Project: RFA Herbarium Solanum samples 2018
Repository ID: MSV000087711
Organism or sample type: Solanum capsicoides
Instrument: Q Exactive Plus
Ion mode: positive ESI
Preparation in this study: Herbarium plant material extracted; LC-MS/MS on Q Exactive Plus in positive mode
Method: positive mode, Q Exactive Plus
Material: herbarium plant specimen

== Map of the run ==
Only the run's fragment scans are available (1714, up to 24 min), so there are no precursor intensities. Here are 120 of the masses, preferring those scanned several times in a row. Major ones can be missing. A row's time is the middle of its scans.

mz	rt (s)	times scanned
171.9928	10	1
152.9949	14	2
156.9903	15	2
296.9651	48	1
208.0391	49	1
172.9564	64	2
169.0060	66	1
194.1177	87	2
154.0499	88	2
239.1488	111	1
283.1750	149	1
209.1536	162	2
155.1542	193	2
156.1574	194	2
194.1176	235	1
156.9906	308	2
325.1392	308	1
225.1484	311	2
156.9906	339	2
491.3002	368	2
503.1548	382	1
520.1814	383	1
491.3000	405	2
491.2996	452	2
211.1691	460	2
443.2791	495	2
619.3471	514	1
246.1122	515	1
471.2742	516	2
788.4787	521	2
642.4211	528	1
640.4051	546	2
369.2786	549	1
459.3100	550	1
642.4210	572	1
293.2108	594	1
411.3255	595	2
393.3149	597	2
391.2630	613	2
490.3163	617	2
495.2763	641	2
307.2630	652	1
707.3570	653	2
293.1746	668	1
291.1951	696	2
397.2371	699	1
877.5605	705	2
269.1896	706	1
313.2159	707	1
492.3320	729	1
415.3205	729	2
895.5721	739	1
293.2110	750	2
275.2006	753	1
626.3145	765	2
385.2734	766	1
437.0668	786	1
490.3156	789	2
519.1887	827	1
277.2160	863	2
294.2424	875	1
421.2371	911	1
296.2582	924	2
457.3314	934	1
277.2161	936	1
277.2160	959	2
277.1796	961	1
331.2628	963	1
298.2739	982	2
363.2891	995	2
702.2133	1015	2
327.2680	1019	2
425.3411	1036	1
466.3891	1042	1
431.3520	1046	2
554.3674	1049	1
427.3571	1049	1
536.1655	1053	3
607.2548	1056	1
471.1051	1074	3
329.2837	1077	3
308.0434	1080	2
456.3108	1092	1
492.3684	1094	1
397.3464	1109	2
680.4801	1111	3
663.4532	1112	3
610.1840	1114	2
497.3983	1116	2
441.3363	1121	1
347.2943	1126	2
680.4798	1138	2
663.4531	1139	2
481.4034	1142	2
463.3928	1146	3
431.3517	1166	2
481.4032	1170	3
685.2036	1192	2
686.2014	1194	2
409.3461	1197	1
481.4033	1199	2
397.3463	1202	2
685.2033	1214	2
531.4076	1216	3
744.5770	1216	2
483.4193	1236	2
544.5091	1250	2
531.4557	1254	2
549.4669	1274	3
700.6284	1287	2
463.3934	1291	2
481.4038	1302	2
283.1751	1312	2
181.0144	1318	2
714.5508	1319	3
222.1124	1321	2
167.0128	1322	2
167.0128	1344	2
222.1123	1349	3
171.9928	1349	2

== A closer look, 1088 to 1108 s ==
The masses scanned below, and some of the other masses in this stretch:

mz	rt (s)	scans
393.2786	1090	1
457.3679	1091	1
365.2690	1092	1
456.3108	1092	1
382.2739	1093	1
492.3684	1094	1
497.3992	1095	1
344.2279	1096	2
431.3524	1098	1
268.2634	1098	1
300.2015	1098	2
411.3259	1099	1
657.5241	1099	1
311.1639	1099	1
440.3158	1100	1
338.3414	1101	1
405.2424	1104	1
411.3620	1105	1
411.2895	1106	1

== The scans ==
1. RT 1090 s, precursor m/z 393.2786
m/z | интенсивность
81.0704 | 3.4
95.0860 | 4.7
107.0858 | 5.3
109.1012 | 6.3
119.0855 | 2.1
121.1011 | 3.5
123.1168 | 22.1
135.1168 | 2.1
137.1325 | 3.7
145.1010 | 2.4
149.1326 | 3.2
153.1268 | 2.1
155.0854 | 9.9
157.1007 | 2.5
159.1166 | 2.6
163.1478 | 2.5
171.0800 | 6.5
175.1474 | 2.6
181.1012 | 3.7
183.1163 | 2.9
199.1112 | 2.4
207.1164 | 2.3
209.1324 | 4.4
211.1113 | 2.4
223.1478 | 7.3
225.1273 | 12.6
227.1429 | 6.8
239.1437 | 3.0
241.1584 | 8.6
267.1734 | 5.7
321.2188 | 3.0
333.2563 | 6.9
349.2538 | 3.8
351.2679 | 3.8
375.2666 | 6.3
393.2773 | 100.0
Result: The ion is C27H37O2+.
Annotated peaks: 393.2773 precursor; 351.2679 C25H35O+ loss of C2H2O; 267.1734 C19H23O+ loss of C8H14O; 241.1584 C17H21O+ loss of C10H16O; 239.1437 C17H19O+ loss of C10H18O; 227.1429 C16H19O+ loss of C11H18O; 225.1273 C16H17O+ loss of C11H20O; 223.1478 C17H19+ loss of C10H18O2; 211.1113 C15H15O+ loss of C12H22O; 209.1324 C16H17+ loss of C11H20O2; 207.1164 C16H15+ loss of C11H22O2; 199.1112 C14H15O+ loss of C13H22O; 183.1163 C14H15+; 181.1012 C14H13+; 175.1474 C13H19+; 171.0800 C12H11O+; 163.1478 C12H19+; 159.1166 C12H15+; 157.1007 C12H13+; 155.0854 C12H11+; 153.1268 C10H17O+; 149.1326 C11H17+; 145.1010 C11H13+; 137.1325 C10H17+; 135.1168 C10H15+; 123.1168 C9H15+; 119.0855 C9H11+; 109.1012 C8H13+; 107.0858 C8H11+; 95.0860 C7H11+; 81.0704 C6H9+

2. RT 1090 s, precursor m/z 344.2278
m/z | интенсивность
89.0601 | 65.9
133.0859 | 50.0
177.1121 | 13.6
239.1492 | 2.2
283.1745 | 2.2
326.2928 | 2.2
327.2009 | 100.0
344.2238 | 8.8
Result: [M+NH4]+ of C14H30O8: heptaethylene glycol, OCCOCCOCCOCCOCCOCCOCCO.
Candidates for C14H30O8 [M+NH4]+, with the chance of each: heptaethylene glycol, OCCOCCOCCOCCOCCOCCOCCO: 0.95; none of these: 0.05
Annotated peaks: 344.2238 precursor; 327.2009 C14H31O8+ loss of NH3; 177.1121 C8H17O4+ from *CCOCCOCCOCCO; 133.0859 C6H13O3+ from *CCOCCOCCO; 89.0601 C4H9O2+ from *CCOCCO

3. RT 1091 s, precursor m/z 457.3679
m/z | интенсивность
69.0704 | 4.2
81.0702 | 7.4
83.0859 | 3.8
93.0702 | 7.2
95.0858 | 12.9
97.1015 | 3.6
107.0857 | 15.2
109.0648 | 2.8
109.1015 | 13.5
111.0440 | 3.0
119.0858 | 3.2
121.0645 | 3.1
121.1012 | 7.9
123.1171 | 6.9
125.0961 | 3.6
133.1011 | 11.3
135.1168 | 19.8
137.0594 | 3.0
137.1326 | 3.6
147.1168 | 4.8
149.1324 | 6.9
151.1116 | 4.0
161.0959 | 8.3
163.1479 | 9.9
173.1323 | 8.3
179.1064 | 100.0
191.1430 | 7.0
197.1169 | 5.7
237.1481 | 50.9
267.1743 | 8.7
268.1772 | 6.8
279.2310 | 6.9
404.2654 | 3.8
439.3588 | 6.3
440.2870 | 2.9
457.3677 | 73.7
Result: The ion is C30H49O3+.
Annotated peaks: 457.3677 precursor; 279.2310 C18H31O2+ loss of C12H18O; 237.1481 C14H21O3+; 197.1169 C11H17O3+; 191.1430 C13H19O+; 179.1064 C11H15O2+; 173.1323 C13H17+; 163.1479 C12H19+; 161.0959 C11H13O+; 149.1324 C11H17+; 147.1168 C11H15+; 135.1168 C10H15+; 133.1011 C10H13+; 123.1171 C9H15+; 109.1015 C8H13+; 107.0857 C8H11+; 95.0858 C7H11+; 93.0702 C7H9+; 81.0702 C6H9+; 69.0704 C5H9+

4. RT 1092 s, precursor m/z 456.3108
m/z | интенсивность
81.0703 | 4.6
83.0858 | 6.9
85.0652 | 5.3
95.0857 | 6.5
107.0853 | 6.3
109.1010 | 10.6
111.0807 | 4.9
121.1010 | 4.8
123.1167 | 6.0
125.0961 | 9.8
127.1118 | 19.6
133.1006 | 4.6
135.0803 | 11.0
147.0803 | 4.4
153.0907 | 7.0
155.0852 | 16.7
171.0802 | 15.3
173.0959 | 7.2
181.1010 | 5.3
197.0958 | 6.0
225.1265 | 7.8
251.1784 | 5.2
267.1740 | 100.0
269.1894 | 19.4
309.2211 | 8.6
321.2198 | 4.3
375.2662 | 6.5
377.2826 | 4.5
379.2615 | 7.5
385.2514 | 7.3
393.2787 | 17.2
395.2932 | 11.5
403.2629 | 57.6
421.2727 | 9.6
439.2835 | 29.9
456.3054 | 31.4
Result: The ion is C28H42NO4+.
Annotated peaks: 456.3054 precursor; 439.2835 C28H39O4+ loss of NH3; 421.2727 C28H37O3+ loss of H2O + NH3; 403.2629 C28H35O2+ loss of 2 H2O + NH3; 395.2932 C27H39O2+ loss of CH3NO2; 393.2787 C27H37O2+ loss of CH5NO2; 385.2514 C28H33O+; 377.2826 C27H37O+ loss of CH5NO3; 309.2211 C22H29O+ loss of C6H13NO3; 269.1894 C19H25O+ loss of C9H17NO3; 267.1740 C19H23O+ loss of C9H19NO3; 251.1784 C19H23+; 225.1265 C16H17O+; 197.0958 C14H13O+; 181.1010 C14H13+; 173.0959 C12H13O+; 171.0802 C12H11O+; 155.0852 C12H11+; 153.0907 C9H13O2+; 147.0803 C10H11O+; 135.0803 C9H11O+; 133.1006 C10H13+; 127.1118 C8H15O+; 125.0961 C8H13O+; 123.1167 C9H15+; 111.0807 C7H11O+; 109.1010 C8H13+; 107.0853 C8H11+; 95.0857 C7H11+; 85.0652 C5H9O+; 83.0858 C6H11+; 81.0703 C6H9+

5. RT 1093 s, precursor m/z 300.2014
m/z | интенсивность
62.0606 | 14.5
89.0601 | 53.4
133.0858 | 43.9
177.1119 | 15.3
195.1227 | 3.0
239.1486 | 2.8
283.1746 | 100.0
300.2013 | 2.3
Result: [M+NH4]+ of C12H26O7: Hexaethylene glycol, OCCOCCOCCOCCOCCOCCO. Likely class: Organooxygen compounds.
Candidates for C12H26O7 [M+NH4]+, with the chance of each: Hexaethylene glycol, OCCOCCOCCOCCOCCOCCO: 0.93; none of these: 0.07
Annotated peaks: 300.2013 precursor; 283.1746 C12H27O7+ loss of NH3; 133.0858 C6H13O3+ from *CCOCCOCCO; 89.0601 C4H9O2+ from *CCOCCO

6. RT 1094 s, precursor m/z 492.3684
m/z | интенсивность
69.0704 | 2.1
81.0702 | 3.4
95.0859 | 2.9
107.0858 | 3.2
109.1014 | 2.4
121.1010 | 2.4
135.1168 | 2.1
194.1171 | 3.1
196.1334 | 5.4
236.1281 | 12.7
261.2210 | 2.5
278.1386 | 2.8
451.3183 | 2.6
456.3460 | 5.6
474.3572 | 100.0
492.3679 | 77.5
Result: The ion is C29H50NO5+.
Annotated peaks: 492.3679 precursor; 474.3572 C29H48NO4+ loss of H2O; 456.3460 C29H46NO3+ loss of 2 H2O; 236.1281 C13H18NO3+; 196.1334 C11H18NO2+

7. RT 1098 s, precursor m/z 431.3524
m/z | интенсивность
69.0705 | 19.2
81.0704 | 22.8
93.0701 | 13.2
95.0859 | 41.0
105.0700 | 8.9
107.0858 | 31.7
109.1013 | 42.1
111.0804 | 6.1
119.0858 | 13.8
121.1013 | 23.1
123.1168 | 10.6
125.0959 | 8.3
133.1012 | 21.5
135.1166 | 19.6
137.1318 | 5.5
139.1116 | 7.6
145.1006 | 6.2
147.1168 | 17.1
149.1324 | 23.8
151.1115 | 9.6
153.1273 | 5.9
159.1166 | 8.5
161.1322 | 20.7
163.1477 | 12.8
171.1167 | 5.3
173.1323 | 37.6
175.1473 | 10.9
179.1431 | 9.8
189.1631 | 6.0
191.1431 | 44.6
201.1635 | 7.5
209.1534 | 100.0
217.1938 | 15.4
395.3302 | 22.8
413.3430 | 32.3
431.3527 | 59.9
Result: Level 3: related to the [M+H-H2O]+ ion of 24(S)-hydroxycholesterol, CC(C)C(O)CCC(C)C1CCC2C3CC=C4CC(O)CCC4(C)C3CCC12C, with +CH2O2 (+46.0055 Da). Ion formula C28H47O3+. The scaffold is a hypothesis.
Annotated peaks: 431.3527 precursor; 209.1534 C13H21O2+; 201.1635 C15H21+; 189.1631 C14H21+; 175.1473 C13H19+; 173.1323 C13H17+; 163.1477 C12H19+; 161.1322 C12H17+; 159.1166 C12H15+; 149.1324 C11H17+; 147.1168 C11H15+; 145.1006 C11H13+; 137.1318 C10H17+; 135.1166 C10H15+; 133.1012 C10H13+; 123.1168 C9H15+; 119.0858 C9H11+; 109.1013 C8H13+; 107.0858 C8H11+; 105.0700 C8H9+; 95.0859 C7H11+; 93.0701 C7H9+; 81.0704 C6H9+; 69.0705 C5H9+

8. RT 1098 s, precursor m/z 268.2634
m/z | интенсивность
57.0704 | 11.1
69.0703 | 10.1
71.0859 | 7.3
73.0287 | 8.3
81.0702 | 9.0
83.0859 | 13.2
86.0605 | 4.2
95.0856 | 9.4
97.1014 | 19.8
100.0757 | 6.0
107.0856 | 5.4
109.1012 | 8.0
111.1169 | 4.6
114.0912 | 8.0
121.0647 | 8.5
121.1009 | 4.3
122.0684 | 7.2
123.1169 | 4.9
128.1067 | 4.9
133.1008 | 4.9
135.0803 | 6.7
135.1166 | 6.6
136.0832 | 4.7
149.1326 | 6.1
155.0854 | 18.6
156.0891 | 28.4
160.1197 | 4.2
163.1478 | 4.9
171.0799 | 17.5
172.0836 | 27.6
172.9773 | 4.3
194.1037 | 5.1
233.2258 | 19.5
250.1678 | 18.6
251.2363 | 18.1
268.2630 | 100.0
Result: Ion formula probably C17H34NO+.
Annotated peaks: 268.2630 precursor; 251.2363 C17H31O+ loss of NH3; 233.2258 C17H29+ loss of H2O + NH3; 135.1166 C10H15+; 133.1008 C10H13+; 128.1067 C7H14NO+ loss of C10H20; 123.1169 C9H15+ loss of C8H19NO; 114.0912 C6H12NO+ loss of C11H22; 111.1169 C8H15+ loss of C9H19NO; 109.1012 C8H13+ loss of C9H21NO; 107.0856 C8H11+; 100.0757 C5H10NO+ loss of C12H24; 97.1014 C7H13+ loss of C10H21NO; 95.0856 C7H11+ loss of C10H23NO; 86.0605 C4H8NO+ loss of C13H26; 83.0859 C6H11+ loss of C11H23NO; 81.0702 C6H9+ loss of C11H25NO; 71.0859 C5H11+ loss of C12H23NO; 69.0703 C5H9+ loss of C12H25NO; 57.0704 C4H9+

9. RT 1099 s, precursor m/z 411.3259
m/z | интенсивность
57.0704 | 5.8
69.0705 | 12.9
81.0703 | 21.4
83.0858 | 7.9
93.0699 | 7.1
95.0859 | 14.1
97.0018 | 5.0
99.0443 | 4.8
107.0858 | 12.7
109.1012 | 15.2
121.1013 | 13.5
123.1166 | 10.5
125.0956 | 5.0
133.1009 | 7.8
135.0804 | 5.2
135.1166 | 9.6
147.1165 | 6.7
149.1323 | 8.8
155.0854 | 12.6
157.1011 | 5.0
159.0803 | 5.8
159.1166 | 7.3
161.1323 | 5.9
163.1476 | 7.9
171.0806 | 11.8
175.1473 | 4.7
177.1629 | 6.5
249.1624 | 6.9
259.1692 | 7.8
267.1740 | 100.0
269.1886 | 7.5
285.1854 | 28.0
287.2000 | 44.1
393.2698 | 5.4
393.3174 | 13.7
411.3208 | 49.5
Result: Ion formula probably C28H43O2+.
Annotated peaks: 411.3208 precursor; 287.2000 C19H27O2+ loss of C9H16; 285.1854 C19H25O2+ loss of C9H18; 267.1740 C19H23O+ loss of C9H20O; 259.1692 C17H23O2+ loss of C11H20; 177.1629 C13H21+; 175.1473 C13H19+; 171.0806 C12H11O+; 163.1476 C12H19+; 161.1323 C12H17+; 159.1166 C12H15+; 159.0803 C11H11O+; 157.1011 C12H13+; 155.0854 C12H11+; 149.1323 C11H17+; 147.1165 C11H15+; 135.1166 C10H15+; 135.0804 C9H11O+; 133.1009 C10H13+; 125.0956 C8H13O+; 123.1166 C9H15+; 109.1012 C8H13+; 107.0858 C8H11+; 99.0443 C5H7O2+; 95.0859 C7H11+; 93.0699 C7H9+; 83.0858 C6H11+; 81.0703 C6H9+; 69.0705 C5H9+; 57.0704 C4H9+

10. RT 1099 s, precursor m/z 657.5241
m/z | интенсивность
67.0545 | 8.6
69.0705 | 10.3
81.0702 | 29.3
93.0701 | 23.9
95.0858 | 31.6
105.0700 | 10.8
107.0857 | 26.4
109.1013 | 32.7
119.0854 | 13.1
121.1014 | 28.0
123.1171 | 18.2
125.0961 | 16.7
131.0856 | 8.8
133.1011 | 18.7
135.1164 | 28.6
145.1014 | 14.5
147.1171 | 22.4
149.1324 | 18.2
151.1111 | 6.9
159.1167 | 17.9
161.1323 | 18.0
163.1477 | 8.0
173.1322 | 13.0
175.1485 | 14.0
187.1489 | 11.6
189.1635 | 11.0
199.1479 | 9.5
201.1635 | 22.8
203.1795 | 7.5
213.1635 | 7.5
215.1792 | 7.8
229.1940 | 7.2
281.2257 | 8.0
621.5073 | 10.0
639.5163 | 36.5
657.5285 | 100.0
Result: By mass alone: 173.1322 C13H17+, 163.1477 C12H19+, 161.1323 C12H17+, 159.1167 C12H15+, 149.1324 C11H17+, 147.1171 C11H15+, 145.1014 C11H13+, 135.1164 C10H15+, 133.1011 C10H13+, 131.0856 C10H11+, 125.0961 C8H13O+, 123.1171 C9H15+, 119.0854 C9H11+, 109.1013 C8H13+, 107.0857 C8H11+, 105.0700 C8H9+, 95.0858 C7H11+, 93.0701 C7H9+, 81.0702 C6H9+, 67.0545 C5H7+. No confident formula. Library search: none.

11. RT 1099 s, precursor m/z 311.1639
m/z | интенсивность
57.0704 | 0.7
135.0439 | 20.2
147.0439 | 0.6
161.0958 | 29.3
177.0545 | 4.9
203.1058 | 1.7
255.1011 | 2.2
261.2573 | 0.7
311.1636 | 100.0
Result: [M+H]+ of Avobenzone (C20H22O3); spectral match. COc1ccc(C(=O)CC(=O)c2ccc(C(C)(C)C)cc2)cc1.
Annotated peaks: 311.1636 precursor; 255.1011 C16H15O3+ from *c1ccc(C(=O)CC(=O)c2ccc(OC)cc2)cc1; 203.1058 C13H15O2+ from *C(=O)CC(=O)c1ccc(C(C)(C)C)cc1; 177.0545 C10H9O3+ from *C(=O)CC(=O)c1ccc(OC)cc1; 161.0958 C11H13O+ from *C(=O)c1ccc(C(C)(C)C)cc1; 147.0439 C9H7O2+ loss of C11H16O; 135.0439 C8H7O2+ methylenedioxybenzyl or methoxybenzoyl

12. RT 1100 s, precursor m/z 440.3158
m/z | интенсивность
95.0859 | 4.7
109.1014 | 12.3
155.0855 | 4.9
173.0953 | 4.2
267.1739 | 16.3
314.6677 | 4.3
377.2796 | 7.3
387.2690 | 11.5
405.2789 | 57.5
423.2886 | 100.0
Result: The ion is C28H42NO3+.
Annotated peaks: 423.2886 C28H39O3+ loss of NH3; 405.2789 C28H37O2+ loss of H2O + NH3; 387.2690 C28H35O+ loss of 2 H2O + NH3; 267.1739 C19H23O+ loss of C9H19NO2; 173.0953 C12H13O+; 155.0855 C12H11+; 109.1014 C8H13+; 95.0859 C7H11+

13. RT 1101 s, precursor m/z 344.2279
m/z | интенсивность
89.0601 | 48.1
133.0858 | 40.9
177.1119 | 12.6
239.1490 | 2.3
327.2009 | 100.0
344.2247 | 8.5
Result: [M+NH4]+ of C14H30O8: heptaethylene glycol, OCCOCCOCCOCCOCCOCCOCCO.
Candidates for C14H30O8 [M+NH4]+, with the chance of each: heptaethylene glycol, OCCOCCOCCOCCOCCOCCOCCO: 0.94; none of these: 0.06
Annotated peaks: 344.2247 precursor; 327.2009 C14H31O8+ loss of NH3; 177.1119 C8H17O4+ from *CCOCCOCCOCCO; 133.0858 C6H13O3+ from *CCOCCOCCO; 89.0601 C4H9O2+ from *CCOCCO

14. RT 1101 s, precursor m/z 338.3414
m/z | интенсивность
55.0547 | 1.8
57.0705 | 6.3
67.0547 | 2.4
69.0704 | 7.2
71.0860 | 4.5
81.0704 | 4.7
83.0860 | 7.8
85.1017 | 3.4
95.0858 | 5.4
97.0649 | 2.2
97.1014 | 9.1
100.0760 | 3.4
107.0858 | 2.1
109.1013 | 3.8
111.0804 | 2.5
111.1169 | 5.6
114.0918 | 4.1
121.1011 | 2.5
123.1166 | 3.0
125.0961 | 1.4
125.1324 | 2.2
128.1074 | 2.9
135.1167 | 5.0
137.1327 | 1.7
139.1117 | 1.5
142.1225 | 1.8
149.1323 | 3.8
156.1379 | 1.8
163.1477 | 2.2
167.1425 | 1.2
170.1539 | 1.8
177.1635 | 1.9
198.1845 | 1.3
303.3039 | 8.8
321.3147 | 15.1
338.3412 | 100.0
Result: Lipid FA 22:1 amide (C22H43NO, [M+H]+), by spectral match.
Annotated peaks: 338.3412 precursor; 321.3147 C22H41O+ loss of NH3; 303.3039 C22H39+ loss of H2O + NH3; 198.1845 C12H24NO+ loss of C10H20; 177.1635 C13H21+; 170.1539 C10H20NO+ loss of C12H24; 167.1425 C11H19O+ loss of C11H25N; 163.1477 C12H19+; 156.1379 C9H18NO+ loss of C13H26; 149.1323 C11H17+; 142.1225 C8H16NO+ loss of C14H28; 139.1117 C9H15O+ loss of C13H29N; 137.1327 C10H17+; 135.1167 C10H15+; 128.1074 C7H14NO+; 125.1324 C9H17+; 125.0961 C8H13O+; 123.1166 C9H15+; 114.0918 C6H12NO+; 111.1169 C8H15+; 111.0804 C7H11O+; 109.1013 C8H13+; 107.0858 C8H11+; 100.0760 C5H10NO+; 97.1014 C7H13+; 97.0649 C6H9O+; 95.0858 C7H11+; 85.1017 C6H13+; 83.0860 C6H11+; 81.0704 C6H9+; 71.0860 C5H11+; 69.0704 C5H9+; 67.0547 C5H7+; 57.0705 C4H9+; 55.0547 C4H7+

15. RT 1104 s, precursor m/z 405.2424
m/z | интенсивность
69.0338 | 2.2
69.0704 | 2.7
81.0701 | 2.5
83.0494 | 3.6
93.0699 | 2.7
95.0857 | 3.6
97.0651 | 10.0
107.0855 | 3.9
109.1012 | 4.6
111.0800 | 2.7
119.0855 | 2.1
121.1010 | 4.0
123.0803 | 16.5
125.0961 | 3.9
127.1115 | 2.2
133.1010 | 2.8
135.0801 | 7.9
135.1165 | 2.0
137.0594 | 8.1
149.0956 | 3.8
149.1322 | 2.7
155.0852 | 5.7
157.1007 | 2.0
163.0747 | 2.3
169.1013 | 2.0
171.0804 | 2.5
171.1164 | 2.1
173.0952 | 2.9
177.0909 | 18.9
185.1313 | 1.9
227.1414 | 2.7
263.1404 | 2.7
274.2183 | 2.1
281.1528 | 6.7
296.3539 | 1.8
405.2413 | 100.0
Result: Formula candidates: C27H33O3+ 0.89. Assuming C27H33O3+: fragment formulas: 281.1528 C19H21O2+, 177.0909 C11H13O2+, 173.0952 C12H13O+, 171.1164 C13H15+, 171.0804 C12H11O+, 169.1013 C13H13+, 163.0747 C10H11O2+, 157.1007 C12H13+, 155.0852 C12H11+, 149.1322 C11H17+, 149.0956 C10H13O+, 137.0594 C8H9O2+, 135.1165 C10H15+, 135.0801 C9H11O+, 133.1010 C10H13+, 127.1115 C8H15O+, 125.0961 C8H13O+, 123.0803 C8H11O+, 119.0855 C9H11+, 111.0800 C7H11O+, 109.1012 C8H13+, 107.0855 C8H11+, 97.0651 C6H9O+, 95.0857 C7H11+, 93.0699 C7H9+, 83.0494 C5H7O+, 81.0701 C6H9+, 69.0704 C5H9+, 69.0338 C4H5O+. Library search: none.

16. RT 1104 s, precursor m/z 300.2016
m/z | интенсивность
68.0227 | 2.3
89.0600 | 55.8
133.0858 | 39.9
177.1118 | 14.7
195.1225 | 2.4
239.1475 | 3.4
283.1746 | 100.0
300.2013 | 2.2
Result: [M+NH4]+ of C12H26O7: Hexaethylene glycol, OCCOCCOCCOCCOCCOCCO. Likely class: Organooxygen compounds.
Candidates for C12H26O7 [M+NH4]+, with the chance of each: Hexaethylene glycol, OCCOCCOCCOCCOCCOCCO: 0.94; none of these: 0.06
Annotated peaks: 300.2013 precursor; 283.1746 C12H27O7+ loss of NH3; 133.0858 C6H13O3+ from *CCOCCOCCO; 89.0600 C4H9O2+ from *CCOCCO

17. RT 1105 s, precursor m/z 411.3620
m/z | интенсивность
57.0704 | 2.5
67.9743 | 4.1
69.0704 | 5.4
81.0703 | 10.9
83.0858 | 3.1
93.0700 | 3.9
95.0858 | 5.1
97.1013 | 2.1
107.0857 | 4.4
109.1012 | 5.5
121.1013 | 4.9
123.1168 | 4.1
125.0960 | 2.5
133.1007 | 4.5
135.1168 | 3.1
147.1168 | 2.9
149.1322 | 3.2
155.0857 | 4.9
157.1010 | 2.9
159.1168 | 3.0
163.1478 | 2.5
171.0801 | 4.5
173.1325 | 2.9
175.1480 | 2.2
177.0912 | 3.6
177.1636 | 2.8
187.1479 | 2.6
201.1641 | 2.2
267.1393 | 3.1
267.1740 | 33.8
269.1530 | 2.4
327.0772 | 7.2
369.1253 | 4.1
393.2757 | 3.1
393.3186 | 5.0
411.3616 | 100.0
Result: The ion is C29H47O+. Another ion of the same compound would help confirm this.
Annotated peaks: 411.3616 precursor; 201.1641 C15H21+; 187.1479 C14H19+; 177.1636 C13H21+; 175.1480 C13H19+; 173.1325 C13H17+; 171.0801 C12H11O+; 163.1478 C12H19+; 159.1168 C12H15+; 157.1010 C12H13+; 155.0857 C12H11+; 149.1322 C11H17+; 147.1168 C11H15+; 135.1168 C10H15+; 133.1007 C10H13+; 125.0960 C8H13O+; 123.1168 C9H15+; 109.1012 C8H13+; 107.0857 C8H11+; 97.1013 C7H13+; 95.0858 C7H11+; 93.0700 C7H9+; 83.0858 C6H11+; 81.0703 C6H9+; 69.0704 C5H9+; 57.0704 C4H9+

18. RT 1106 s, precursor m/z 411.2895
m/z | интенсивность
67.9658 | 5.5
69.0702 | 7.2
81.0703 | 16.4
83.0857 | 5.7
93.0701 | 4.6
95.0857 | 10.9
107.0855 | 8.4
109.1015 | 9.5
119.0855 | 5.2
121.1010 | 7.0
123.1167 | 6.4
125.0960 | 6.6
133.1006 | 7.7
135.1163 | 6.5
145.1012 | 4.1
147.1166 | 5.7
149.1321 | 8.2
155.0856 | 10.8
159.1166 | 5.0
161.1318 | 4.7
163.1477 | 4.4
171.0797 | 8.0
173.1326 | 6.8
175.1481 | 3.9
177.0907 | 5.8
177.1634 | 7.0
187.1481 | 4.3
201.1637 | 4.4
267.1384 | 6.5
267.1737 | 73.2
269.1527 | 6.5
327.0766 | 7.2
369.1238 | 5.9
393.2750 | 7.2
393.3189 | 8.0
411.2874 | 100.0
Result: The ion is C27H39O3+.
Annotated peaks: 411.2874 precursor; 269.1527 C18H21O2+ loss of C9H18O; 267.1737 C19H23O+ loss of C8H16O2; 267.1384 C18H19O2+ loss of C9H20O; 201.1637 C15H21+; 187.1481 C14H19+; 177.1634 C13H21+; 177.0907 C11H13O2+; 175.1481 C13H19+; 173.1326 C13H17+; 171.0797 C12H11O+; 163.1477 C12H19+; 161.1318 C12H17+; 159.1166 C12H15+; 155.0856 C12H11+; 149.1321 C11H17+; 147.1166 C11H15+; 145.1012 C11H13+; 135.1163 C10H15+; 133.1006 C10H13+; 125.0960 C8H13O+; 123.1167 C9H15+; 119.0855 C9H11+; 109.1015 C8H13+; 107.0855 C8H11+; 95.0857 C7H11+; 93.0701 C7H9+; 83.0857 C6H11+; 81.0703 C6H9+; 69.0702 C5H9+

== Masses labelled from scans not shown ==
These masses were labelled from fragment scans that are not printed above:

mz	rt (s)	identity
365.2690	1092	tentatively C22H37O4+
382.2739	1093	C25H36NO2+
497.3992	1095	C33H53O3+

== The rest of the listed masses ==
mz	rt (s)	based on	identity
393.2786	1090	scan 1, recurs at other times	C27H37O2+ (perhaps background, or a peak's tail)
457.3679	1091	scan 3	C30H49O3+
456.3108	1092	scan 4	C28H42NO4+
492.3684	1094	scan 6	C29H50NO5+
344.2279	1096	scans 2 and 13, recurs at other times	heptaethylene glycol, C14H30O8 [M+NH4]+, usually a lab contaminant (perhaps background, or a peak's tail)
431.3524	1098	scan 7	C28H47O3+
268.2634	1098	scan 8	tentatively C17H34NO+
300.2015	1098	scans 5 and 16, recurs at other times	Hexaethylene glycol, C12H26O7 [M+NH4]+, usually a lab contaminant (perhaps background, or a peak's tail)
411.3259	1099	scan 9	tentatively C28H43O2+
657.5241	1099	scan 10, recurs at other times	not assigned (perhaps background, or a peak's tail)
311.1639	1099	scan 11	putatively Avobenzone, C20H22O3 [M+H]+
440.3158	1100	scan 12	C28H42NO3+
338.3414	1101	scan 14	putatively FA 22:1 amide, C22H43NO [M+H]+, usually a lab contaminant
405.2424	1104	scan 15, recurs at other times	not assigned (perhaps background, or a peak's tail)
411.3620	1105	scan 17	probably C29H47O+
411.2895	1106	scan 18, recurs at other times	C27H39O3+ (perhaps background, or a peak's tail)